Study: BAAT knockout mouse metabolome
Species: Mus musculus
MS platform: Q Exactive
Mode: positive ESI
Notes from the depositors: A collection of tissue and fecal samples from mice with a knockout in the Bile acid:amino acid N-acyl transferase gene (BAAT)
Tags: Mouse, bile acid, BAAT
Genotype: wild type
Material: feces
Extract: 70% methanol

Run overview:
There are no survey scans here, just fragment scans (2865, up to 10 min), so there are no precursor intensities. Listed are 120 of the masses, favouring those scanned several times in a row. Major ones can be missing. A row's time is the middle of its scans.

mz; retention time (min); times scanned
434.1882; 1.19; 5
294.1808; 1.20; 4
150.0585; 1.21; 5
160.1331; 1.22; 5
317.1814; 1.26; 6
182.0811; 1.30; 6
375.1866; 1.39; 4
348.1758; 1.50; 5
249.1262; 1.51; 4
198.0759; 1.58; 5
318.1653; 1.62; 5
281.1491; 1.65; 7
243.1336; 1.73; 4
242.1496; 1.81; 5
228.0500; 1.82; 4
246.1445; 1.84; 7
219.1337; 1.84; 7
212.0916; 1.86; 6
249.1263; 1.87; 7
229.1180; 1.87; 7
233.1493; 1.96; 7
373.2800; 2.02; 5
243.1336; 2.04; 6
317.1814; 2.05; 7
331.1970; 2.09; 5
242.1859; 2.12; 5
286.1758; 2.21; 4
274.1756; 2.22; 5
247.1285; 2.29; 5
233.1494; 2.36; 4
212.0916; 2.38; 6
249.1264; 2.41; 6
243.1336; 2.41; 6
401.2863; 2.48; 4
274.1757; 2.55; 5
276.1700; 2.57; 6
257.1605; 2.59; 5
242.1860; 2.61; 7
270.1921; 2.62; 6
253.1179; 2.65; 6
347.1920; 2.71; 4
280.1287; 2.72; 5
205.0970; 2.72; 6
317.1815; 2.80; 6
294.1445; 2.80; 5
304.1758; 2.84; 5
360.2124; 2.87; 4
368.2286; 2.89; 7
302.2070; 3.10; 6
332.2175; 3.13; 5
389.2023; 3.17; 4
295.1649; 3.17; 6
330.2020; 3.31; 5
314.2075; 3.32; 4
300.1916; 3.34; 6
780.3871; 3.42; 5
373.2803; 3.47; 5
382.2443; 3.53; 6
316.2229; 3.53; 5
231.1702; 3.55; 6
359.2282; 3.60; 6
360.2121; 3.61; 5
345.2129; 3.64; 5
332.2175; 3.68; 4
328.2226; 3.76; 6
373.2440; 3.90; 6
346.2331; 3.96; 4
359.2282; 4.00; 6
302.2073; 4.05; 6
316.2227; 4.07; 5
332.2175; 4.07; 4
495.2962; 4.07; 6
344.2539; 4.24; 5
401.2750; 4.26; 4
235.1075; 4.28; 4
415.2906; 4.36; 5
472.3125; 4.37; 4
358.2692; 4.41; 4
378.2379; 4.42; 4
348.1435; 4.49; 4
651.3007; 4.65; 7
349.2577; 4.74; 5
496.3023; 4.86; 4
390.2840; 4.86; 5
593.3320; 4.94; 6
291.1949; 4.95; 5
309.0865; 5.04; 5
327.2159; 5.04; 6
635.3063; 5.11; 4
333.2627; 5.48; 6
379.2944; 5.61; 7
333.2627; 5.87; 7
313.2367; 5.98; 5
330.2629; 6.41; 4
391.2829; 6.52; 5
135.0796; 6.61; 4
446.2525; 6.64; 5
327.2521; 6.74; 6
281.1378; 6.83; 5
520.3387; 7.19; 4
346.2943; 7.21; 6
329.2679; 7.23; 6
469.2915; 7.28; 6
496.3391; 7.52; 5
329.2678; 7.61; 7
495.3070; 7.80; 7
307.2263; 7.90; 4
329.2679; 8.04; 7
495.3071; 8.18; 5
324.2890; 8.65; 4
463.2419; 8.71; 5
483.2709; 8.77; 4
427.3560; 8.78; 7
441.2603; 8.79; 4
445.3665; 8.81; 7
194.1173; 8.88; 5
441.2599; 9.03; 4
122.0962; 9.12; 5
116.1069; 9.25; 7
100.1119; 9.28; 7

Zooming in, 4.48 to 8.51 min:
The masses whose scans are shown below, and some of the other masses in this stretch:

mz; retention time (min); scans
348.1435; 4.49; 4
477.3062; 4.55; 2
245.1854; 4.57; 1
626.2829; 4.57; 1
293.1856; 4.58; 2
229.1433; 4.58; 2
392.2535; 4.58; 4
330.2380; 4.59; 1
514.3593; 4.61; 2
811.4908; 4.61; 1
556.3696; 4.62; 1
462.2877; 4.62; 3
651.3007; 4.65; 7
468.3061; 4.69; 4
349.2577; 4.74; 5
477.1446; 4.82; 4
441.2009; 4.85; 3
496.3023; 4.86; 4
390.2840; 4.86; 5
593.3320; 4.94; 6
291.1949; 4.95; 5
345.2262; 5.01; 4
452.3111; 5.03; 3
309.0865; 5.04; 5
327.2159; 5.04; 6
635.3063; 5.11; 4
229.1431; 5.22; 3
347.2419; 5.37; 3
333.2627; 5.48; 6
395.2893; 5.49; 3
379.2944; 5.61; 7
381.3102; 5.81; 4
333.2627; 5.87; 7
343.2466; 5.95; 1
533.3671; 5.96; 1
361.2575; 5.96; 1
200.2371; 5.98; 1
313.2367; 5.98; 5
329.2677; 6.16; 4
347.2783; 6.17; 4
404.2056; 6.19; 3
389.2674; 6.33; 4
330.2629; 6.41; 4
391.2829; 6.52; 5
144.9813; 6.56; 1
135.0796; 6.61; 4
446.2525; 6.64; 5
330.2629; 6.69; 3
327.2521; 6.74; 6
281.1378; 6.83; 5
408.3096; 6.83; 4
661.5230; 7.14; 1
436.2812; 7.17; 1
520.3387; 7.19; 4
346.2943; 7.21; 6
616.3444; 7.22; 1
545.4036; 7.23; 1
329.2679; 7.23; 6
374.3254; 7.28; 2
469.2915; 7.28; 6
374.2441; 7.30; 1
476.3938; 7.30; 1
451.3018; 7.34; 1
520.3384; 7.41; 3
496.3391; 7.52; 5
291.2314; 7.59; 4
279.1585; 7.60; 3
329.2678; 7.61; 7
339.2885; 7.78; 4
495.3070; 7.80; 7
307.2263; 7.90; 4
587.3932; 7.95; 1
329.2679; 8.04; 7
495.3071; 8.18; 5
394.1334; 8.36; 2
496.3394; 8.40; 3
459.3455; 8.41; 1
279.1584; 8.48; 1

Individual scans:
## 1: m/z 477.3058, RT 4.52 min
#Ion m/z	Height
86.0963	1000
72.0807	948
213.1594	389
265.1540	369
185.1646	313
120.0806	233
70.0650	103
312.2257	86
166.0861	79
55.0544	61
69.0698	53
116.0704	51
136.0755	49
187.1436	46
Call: Ion C25H41N4O5+, likely [M+H]+ of C25H40N4O5; structure open. Class: Polypeptides.
Fragment ions:
265.1540 C14H21N2O3+
213.1594 C11H21N2O2+
187.1436 C9H19N2O2+
185.1646 C10H21N2O+
166.0861 C9H12NO2+
136.0755 C8H10NO+
120.0806 C8H10N+
116.0704 C5H10NO2+
86.0963 C5H12N+
72.0807 C4H10N+
70.0650 C4H8N+
69.0698 C5H9+
55.0544 C4H7+
Ranked candidates for C25H40N4O5 [M+H]+:
CCC(C)C(N)C(=O)NC(C(=O)NC(C(=O)NC(Cc1ccccc1)C(=O)O)C(C)C)C(C)C (in silico), p=19%
CC(C)CC(N)C(=O)NC(C(=O)NC(C(=O)NC(Cc1ccccc1)C(=O)O)C(C)C)C(C)C (in silico), p=3%
none of these, p=78%

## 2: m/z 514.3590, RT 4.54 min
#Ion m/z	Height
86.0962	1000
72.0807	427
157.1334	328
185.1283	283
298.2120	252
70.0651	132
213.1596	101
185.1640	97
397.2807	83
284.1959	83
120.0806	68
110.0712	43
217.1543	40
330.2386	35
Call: Ion C25H48N5O6+, likely [M+H]+ of C25H47N5O6; structure open.
Fragment ions:
397.2807 C20H37N4O4+
298.2120 C15H28N3O3+
284.1959 C14H26N3O3+
217.1543 C10H21N2O3+
213.1596 C11H21N2O2+
185.1640 C10H21N2O+
185.1283 C9H17N2O2+
157.1334 C8H17N2O+
120.0806 C8H10N+
110.0712 C5H8N3+
86.0962 C5H12N+
72.0807 C4H10N+
70.0651 C4H8N+

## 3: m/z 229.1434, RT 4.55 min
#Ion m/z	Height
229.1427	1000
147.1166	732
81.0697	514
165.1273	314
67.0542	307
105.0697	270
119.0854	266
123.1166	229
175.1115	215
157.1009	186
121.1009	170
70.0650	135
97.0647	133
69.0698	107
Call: FA 12:2;O2, C12H20O4, [M+H]+ (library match).
Fragment ions:
229.1427 C12H21O4+ (precursor)
175.1115 C12H15O+
165.1273 C11H17O+
157.1009 C12H13+
147.1166 C11H15+
123.1166 C9H15+
121.1009 C9H13+
119.0854 C9H11+
105.0697 C8H9+
97.0647 C6H9O+
81.0697 C6H9+
69.0698 C5H9+
67.0542 C5H7+

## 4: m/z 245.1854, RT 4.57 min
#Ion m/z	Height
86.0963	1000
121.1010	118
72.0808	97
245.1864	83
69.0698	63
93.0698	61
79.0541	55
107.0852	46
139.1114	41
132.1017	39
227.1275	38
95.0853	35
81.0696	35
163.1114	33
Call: Composition C12H25N2O3+; not identified further. Class: Carboxylic acids and derivatives.
Fragment ions:
245.1864 C12H25N2O3+ (precursor)
139.1114 C9H15O+
121.1010 C9H13+
107.0852 C8H11+
93.0698 C7H9+
86.0963 C5H12N+
79.0541 C6H7+
72.0808 C4H10N+
69.0698 C5H9+

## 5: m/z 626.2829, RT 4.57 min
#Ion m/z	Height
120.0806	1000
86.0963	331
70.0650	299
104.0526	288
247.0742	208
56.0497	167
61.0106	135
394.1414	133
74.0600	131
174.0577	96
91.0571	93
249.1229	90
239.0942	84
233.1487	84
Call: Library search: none. No formula scored well. Small ions: 120.0806 C8H10N+, 86.0963 C5H12N+, 74.0600 C3H8NO+, 70.0650 C4H8N+, 56.0497 C3H6N+. Commonly read as 120.0806 (phenylalanine immonium), 86.0963 (leucine or isoleucine immonium), 70.0650 (proline immonium), though other structures fit.

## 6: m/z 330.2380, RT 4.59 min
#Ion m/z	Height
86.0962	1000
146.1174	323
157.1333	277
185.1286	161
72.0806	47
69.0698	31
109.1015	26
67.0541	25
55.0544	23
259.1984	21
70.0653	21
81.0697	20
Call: Ion C16H32N3O4+, likely [M+H]+ of C16H31N3O4; structure open.
Fragment ions:
185.1286 C9H17N2O2+
157.1333 C8H17N2O+
146.1174 C7H16NO2+
86.0962 C5H12N+
72.0806 C4H10N+

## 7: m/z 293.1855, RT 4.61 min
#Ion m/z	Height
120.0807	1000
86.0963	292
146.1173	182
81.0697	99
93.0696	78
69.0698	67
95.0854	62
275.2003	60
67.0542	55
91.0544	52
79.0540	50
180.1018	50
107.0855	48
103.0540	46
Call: Ion C16H25N2O3+, likely [M+H]+ of C16H24N2O3; structure open.
Fragment ions:
180.1018 C10H14NO2+
146.1173 C7H16NO2+
120.0807 C8H10N+
107.0855 C8H11+
103.0540 C8H7+
95.0854 C7H11+
93.0696 C7H9+
91.0544 C7H7+
86.0963 C5H12N+
81.0697 C6H9+
79.0540 C6H7+
69.0698 C5H9+
67.0542 C5H7+
Ranked candidates for C16H24N2O3 [M+H]+:
COC(=O)C(CC(C)C)NC(=O)C(N)Cc1ccccc1, p=20%
none of these, p=80%

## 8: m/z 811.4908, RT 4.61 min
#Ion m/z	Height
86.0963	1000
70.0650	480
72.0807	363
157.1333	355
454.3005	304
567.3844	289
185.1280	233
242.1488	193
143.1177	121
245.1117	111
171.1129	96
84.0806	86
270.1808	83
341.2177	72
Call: Ion C38H67N8O11+, likely [M+H]+ of C38H66N8O11; structure open.
Fragment ions:
270.1808 C13H24N3O3+
245.1117 C8H15N5O4+•
242.1488 C11H20N3O3+
185.1280 C9H17N2O2+
171.1129 C8H15N2O2+
157.1333 C8H17N2O+
143.1177 C7H15N2O+
86.0963 C5H12N+
84.0806 C5H10N+
72.0807 C4H10N+
70.0650 C4H8N+

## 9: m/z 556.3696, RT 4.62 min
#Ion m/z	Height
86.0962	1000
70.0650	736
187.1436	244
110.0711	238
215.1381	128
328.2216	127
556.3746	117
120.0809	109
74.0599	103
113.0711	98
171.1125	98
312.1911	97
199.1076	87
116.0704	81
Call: Ion C27H50N5O7+, likely [M+H]+ of C27H49N5O7; structure open.
Fragment ions:
556.3746 C27H50N5O7+ (precursor)
328.2216 C16H30N3O4+
312.1911 C15H26N3O4+
215.1381 C10H19N2O3+
199.1076 C9H15N2O3+
187.1436 C9H19N2O2+
171.1125 C8H15N2O2+
120.0809 C8H10N+
116.0704 C5H10NO2+
113.0711 C5H9N2O+
110.0711 C5H8N3+
86.0962 C5H12N+
74.0599 C3H8NO+
70.0650 C4H8N+

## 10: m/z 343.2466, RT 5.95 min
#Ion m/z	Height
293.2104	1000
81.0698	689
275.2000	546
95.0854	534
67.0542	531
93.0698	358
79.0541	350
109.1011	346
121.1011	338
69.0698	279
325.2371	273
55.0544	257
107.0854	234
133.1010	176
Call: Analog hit: FA 18:1;O2 | [M+H-H2O]+ | delta +46.0055 | +CH2O2. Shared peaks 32, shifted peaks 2. That gives C19H35O5+. Treat the relationship as a lead only.
Fragment ions:
325.2371 C19H33O4+
133.1010 C10H13+
121.1011 C9H13+
109.1011 C8H13+
107.0854 C8H11+
95.0854 C7H11+
93.0698 C7H9+
81.0698 C6H9+
79.0541 C6H7+
69.0698 C5H9+
67.0542 C5H7+
55.0544 C4H7+

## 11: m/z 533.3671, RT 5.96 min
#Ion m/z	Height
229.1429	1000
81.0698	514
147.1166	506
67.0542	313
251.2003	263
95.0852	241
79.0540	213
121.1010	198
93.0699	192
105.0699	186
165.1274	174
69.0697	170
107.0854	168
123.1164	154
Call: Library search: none. Ranked ion formulas (unconfirmed): C28H53O9+, score 0.82. The first would be C28H52O9 as [M+H]+. Assuming C28H53O9+: peaks explained: 251.2003 C16H27O2+, 229.1429 C12H21O4+, 165.1274 C11H17O+, 147.1166 C11H15+, 123.1164 C9H15+, 121.1010 C9H13+, 107.0854 C8H11+, 105.0699 C8H9+, 95.0852 C7H11+, 93.0699 C7H9+, 81.0698 C6H9+, 79.0540 C6H7+, 69.0697 C5H9+, 67.0542 C5H7+.

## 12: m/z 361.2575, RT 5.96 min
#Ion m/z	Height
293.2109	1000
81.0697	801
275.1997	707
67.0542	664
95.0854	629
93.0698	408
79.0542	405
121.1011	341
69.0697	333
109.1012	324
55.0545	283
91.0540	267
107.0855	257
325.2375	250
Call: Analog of FA 18:1;O2; mass difference +46.0055, +CH2O2. (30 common, 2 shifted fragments) That gives C19H36O6 ([M+H]+). Treat the relationship as a lead only.
Fragment ions:
325.2375 C19H33O4+
121.1011 C9H13+
109.1012 C8H13+
107.0855 C8H11+
95.0854 C7H11+
93.0698 C7H9+
91.0540 C7H7+
81.0697 C6H9+
79.0542 C6H7+
69.0697 C5H9+
67.0542 C5H7+
55.0545 C4H7+

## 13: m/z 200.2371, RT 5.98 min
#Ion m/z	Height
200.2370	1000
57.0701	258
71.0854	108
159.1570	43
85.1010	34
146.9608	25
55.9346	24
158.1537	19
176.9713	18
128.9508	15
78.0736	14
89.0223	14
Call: Composition C13H30N+; not identified further. Class: Organonitrogen compounds.
Fragment ions:
200.2370 C13H30N+ (precursor)
85.1010 C6H13+
71.0854 C5H11+
57.0701 C4H9+

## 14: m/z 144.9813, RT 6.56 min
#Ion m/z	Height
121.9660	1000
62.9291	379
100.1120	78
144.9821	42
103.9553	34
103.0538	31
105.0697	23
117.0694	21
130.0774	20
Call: Reads as inorganic or metal-containing ion.

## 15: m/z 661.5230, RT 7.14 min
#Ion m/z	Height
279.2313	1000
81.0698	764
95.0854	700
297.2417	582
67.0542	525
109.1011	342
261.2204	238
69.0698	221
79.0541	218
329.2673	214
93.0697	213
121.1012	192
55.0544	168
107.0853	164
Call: Best ion formula, uncertain: C37H73O9+. This ion alone may not settle the call.
Fragment ions:
329.2673 C19H37O4+
297.2417 C18H33O3+
279.2313 C18H31O2+
261.2204 C18H29O+
121.1012 C9H13+
109.1011 C8H13+
107.0853 C8H11+
95.0854 C7H11+
93.0697 C7H9+
81.0698 C6H9+
79.0541 C6H7+
69.0698 C5H9+
67.0542 C5H7+
55.0544 C4H7+

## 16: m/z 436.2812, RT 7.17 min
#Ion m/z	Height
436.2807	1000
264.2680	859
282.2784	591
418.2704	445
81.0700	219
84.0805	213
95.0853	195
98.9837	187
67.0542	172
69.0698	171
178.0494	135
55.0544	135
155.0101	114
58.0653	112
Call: Likely the lipid LPE O-16:2 (C21H42NO6P, [M+H]+).
Fragment ions:
436.2807 C21H43NO6P+ (precursor)
418.2704 C21H41NO5P+
282.2784 C18H36NO+
264.2680 C18H34N+
178.0494 C9H8NO3+
155.0101 C3H8O5P+
98.9837 H4O4P+
95.0853 C7H11+
84.0805 C5H10N+
81.0700 C6H9+
69.0698 C5H9+
67.0542 C5H7+
58.0653 C3H8N+
55.0544 C4H7+

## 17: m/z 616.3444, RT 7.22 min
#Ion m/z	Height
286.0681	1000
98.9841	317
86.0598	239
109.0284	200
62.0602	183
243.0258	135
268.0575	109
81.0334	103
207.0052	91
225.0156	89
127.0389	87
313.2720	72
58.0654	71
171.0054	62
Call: Ion C27H55NO12P+, likely [M+H]+ of C27H54NO12P; structure open.
Fragment ions:
313.2720 C19H37O3+
286.0681 C8H17NO8P+
268.0575 C8H15NO7P+
243.0258 C6H12O8P+
225.0156 C6H10O7P+
207.0052 C6H8O6P+
171.0054 C3H8O6P+
127.0389 C6H7O3+
109.0284 C6H5O2+
98.9841 H4O4P+
86.0598 C4H8NO+
81.0334 C5H5O+
62.0602 C2H8NO+
58.0654 C3H8N+
Ranked candidates for C27H54NO12P [M+H]+:
CCCCCCCCCCCCCCCC(=O)OCC(O)COC1OC(COP(=O)(O)OCCN)C(O)C(O)C1O (in silico), p=17%
none of these, p=83%

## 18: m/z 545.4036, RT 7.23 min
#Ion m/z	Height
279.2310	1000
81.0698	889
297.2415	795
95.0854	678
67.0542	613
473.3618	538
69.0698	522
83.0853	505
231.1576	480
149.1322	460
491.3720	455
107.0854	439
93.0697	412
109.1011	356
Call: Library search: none. No formula scored well. Losses from the precursor: 3 H2O to 491.3720. Small ions: 149.1322 C11H17+, 109.1011 C8H13+, 107.0854 C8H11+, 95.0854 C7H11+, 93.0697 C7H9+, 83.0853 C6H11+, 81.0698 C6H9+, 69.0698 C5H9+, 67.0542 C5H7+.

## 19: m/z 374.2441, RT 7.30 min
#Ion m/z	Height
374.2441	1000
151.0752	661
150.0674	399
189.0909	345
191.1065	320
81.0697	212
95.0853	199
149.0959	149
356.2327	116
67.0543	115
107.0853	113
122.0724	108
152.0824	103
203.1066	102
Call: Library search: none. Ranked ion formulas (unconfirmed): C21H32N3O3+, score 0.53. The first would be C21H31N3O3 as [M+H]+. Assuming C21H32N3O3+: assigned product ions: 356.2327 C21H30N3O2+, 203.1066 C13H15O2+, 191.1065 C12H15O2+, 189.0909 C12H13O2+, 152.0824 C7H10N3O+, 151.0752 C9H11O2+, 149.0959 C10H13O+, 107.0853 C8H11+, 95.0853 C7H11+, 81.0697 C6H9+, 67.0543 C5H7+. Losses from the precursor: H2O to 356.2327.

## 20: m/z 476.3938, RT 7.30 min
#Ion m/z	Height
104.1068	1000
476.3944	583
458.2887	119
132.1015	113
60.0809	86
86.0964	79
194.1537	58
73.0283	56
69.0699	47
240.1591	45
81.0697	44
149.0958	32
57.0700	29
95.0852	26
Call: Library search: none. Ranked ion formulas (unconfirmed): C26H54NO6+, score 0.73. Assuming C26H54NO6+: assigned ions: 240.1591 C13H22NO3+, 194.1537 C12H20NO+, 81.0697 C6H9+, 73.0283 C3H5O2+, 69.0699 C5H9+.

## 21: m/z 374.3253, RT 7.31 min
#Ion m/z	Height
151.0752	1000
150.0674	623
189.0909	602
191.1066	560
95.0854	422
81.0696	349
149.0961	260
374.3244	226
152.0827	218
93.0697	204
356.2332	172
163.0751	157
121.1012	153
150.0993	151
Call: Best ion formula, uncertain: C21H44NO4+. This scan alone may not settle the call.
Fragment ions:
374.3244 C21H44NO4+ (precursor)
152.0827 C9H12O2+•
151.0752 C9H11O2+
149.0961 C10H13O+
121.1012 C9H13+
95.0854 C7H11+
93.0697 C7H9+
81.0696 C6H9+

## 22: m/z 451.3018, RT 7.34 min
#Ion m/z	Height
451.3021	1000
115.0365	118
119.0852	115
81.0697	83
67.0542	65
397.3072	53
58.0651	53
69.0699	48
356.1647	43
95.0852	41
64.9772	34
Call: Best ion formula, uncertain: C24H44NaO6+.
Fragment ions:
451.3021 C24H44NaO6+ (precursor)
119.0852 C9H11+
115.0365 C3H8NaO3+
95.0852 C7H11+
81.0697 C6H9+
69.0699 C5H9+
67.0542 C5H7+
Ranked candidates for C24H44O6 [M+Na]+:
ascr#31, CC(CCCCCCCCCCCCCC=CC(=O)O)OC1OC(C)C(O)CC1O, p=16%
oscr#31, CC1OC(OCCCCCCCCCCCCCCCC=CC(=O)O)C(O)CC1O, p=4%
none of these, p=80%

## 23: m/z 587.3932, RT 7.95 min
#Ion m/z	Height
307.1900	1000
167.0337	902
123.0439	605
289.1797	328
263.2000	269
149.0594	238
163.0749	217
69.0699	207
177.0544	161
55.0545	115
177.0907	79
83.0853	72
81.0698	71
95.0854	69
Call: Tentatively Integracin B, CCCC(O)CCCCCCCc1cc(O)cc(O)c1C(=O)OC(CCC)CCCCCCCc1cc(O)cc(O)c1 or a related isomer (C35H54O7, [M+H]+).
Fragment ions:
307.1900 C18H27O4+
289.1797 C18H25O3+
263.2000 C17H27O2+
177.0907 C11H13O2+
177.0544 C10H9O3+
167.0337 C8H7O4+
163.0749 C10H11O2+
149.0594 C9H9O2+
123.0439 C7H7O2+
95.0854 C7H11+
83.0853 C6H11+
81.0698 C6H9+
69.0699 C5H9+
55.0545 C4H7+

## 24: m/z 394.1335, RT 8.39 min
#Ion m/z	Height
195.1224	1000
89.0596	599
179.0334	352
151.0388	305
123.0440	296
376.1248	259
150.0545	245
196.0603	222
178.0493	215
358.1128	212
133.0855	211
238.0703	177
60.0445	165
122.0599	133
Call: Composition C15H24NO11+; not identified further.
Fragment ions:
376.1248 C15H22NO10+
358.1128 C15H20NO9+
196.0603 C9H10NO4+
195.1224 C8H19O5+
179.0334 C9H7O4+
178.0493 C9H8NO3+
151.0388 C8H7O3+
150.0545 C8H8NO2+
133.0855 C6H13O3+
123.0440 C7H7O2+
122.0599 C7H8NO+
89.0596 C4H9O2+
60.0445 C2H6NO+

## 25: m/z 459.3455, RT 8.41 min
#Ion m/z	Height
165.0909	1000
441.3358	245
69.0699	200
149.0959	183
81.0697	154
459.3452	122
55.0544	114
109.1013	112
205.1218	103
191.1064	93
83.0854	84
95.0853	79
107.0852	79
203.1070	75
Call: Composition C29H47O4+; not identified further. Class: Prenol lipids.
Fragment ions:
459.3452 C29H47O4+ (precursor)
441.3358 C29H45O3+
205.1218 C13H17O2+
203.1070 C13H15O2+
191.1064 C12H15O2+
165.0909 C10H13O2+
149.0959 C10H13O+
109.1013 C8H13+
107.0852 C8H11+
95.0853 C7H11+
83.0854 C6H11+
81.0697 C6H9+
69.0699 C5H9+
55.0544 C4H7+

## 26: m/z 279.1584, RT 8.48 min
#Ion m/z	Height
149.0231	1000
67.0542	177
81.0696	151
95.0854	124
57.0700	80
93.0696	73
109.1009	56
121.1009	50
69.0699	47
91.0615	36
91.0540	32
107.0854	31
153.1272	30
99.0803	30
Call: Formula C16H22O4, ion [M+H]+. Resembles Dibutyl phthalate (CCCCOC(=O)c1ccccc1C(=O)OCCCC) but not peak for peak; possibly an isomer.
Fragment ions:
149.0231 C8H5O3+
121.1009 C9H13+
109.1009 C8H13+
95.0854 C7H11+
81.0696 C6H9+
69.0699 C5H9+
67.0542 C5H7+
57.0700 C4H9+

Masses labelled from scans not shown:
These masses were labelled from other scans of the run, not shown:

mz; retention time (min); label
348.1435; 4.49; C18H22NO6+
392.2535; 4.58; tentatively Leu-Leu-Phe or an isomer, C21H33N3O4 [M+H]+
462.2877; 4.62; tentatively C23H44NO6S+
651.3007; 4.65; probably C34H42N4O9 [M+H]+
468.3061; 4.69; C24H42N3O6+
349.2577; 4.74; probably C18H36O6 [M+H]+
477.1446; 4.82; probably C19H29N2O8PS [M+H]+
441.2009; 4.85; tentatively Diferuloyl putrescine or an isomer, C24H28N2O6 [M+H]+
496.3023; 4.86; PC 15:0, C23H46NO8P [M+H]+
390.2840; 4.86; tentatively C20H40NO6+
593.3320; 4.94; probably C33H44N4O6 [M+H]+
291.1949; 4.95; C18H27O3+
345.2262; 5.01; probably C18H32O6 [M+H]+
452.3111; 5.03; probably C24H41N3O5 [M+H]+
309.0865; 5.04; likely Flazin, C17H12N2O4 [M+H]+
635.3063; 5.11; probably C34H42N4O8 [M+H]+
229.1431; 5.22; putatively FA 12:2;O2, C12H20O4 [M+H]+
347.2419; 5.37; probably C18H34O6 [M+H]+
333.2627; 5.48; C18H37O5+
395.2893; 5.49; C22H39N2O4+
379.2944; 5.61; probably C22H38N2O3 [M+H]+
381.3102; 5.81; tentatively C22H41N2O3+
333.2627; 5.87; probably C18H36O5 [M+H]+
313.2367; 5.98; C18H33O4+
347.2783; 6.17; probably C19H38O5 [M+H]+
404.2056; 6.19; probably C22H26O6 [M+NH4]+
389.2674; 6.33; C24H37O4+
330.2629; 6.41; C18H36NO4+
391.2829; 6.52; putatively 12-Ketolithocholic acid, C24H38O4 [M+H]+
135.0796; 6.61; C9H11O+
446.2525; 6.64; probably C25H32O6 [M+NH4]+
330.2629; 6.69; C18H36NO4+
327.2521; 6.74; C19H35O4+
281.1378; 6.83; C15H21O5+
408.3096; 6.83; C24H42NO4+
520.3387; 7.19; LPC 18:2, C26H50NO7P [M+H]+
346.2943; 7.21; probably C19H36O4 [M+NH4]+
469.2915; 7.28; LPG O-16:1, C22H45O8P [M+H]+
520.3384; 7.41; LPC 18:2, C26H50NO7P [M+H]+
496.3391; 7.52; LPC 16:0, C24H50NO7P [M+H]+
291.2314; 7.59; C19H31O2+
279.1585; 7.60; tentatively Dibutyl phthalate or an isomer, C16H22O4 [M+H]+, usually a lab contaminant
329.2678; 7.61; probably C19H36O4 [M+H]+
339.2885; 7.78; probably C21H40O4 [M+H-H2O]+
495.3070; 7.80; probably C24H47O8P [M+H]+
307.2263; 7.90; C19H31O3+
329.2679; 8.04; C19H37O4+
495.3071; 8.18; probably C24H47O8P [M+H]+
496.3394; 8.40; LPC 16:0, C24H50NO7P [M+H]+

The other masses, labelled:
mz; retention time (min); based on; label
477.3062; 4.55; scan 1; probably C25H40N4O5 [M+H]+
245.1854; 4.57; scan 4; C12H25N2O3+
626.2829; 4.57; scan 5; not assigned
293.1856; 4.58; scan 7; probably C16H24N2O3 [M+H]+
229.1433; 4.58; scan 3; putatively FA 12:2;O2, C12H20O4 [M+H]+
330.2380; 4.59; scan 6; probably C16H31N3O4 [M+H]+
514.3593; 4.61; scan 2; probably C25H47N5O6 [M+H]+
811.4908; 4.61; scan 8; probably C38H66N8O11 [M+H]+
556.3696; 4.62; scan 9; probably C27H49N5O7 [M+H]+
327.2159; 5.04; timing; probably [M+H-H2O]+ of the molecule that gives 345.2262 (C18H32O6)
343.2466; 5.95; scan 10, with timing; probably [M+H-H2O]+ of the molecule that gives 361.2575 (C19H36O6)
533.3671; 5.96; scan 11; not assigned
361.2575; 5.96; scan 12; probably C19H36O6 [M+H]+
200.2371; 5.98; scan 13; C13H30N+
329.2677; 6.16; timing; probably [M+H-H2O]+ of the molecule that gives 347.2783 (C19H38O5)
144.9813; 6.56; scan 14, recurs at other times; probably an inorganic or metal-containing ion (perhaps background, or a peak's tail)
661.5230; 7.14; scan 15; tentatively C37H73O9+
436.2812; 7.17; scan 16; likely LPE O-16:2, C21H42NO6P [M+H]+
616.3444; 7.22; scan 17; probably C27H54NO12P [M+H]+
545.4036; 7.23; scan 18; not assigned
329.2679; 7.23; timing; probably [M+H]+ of the molecule that gives 346.2943 (C19H36O4)
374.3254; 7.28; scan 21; tentatively C21H44NO4+
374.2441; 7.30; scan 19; not assigned
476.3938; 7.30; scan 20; not assigned
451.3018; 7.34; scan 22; tentatively C24H44NaO6+
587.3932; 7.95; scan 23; tentatively Integracin B or an isomer, C35H54O7 [M+H]+
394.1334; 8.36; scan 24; C15H24NO11+
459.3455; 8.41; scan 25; C29H47O4+
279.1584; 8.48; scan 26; tentatively Dibutyl phthalate or an isomer, C16H22O4 [M+H]+, usually a lab contaminant

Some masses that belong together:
- At 5.01 min, 2 masses probably come from one molecule, C18H32O6: 345.2262 [M+H]+ and 327.2159 [M+H-H2O]+.
- At 5.96 min, 2 masses probably come from one molecule, C19H36O6: 361.2575 [M+H]+ and 343.2466 [M+H-H2O]+.
- At 6.17 min, 2 masses probably come from one molecule, C19H38O5: 347.2783 [M+H]+ and 329.2677 [M+H-H2O]+.
- At 7.21 min, 2 masses probably come from one molecule, C19H36O4: 346.2943 [M+NH4]+ and 329.2679 [M+H]+.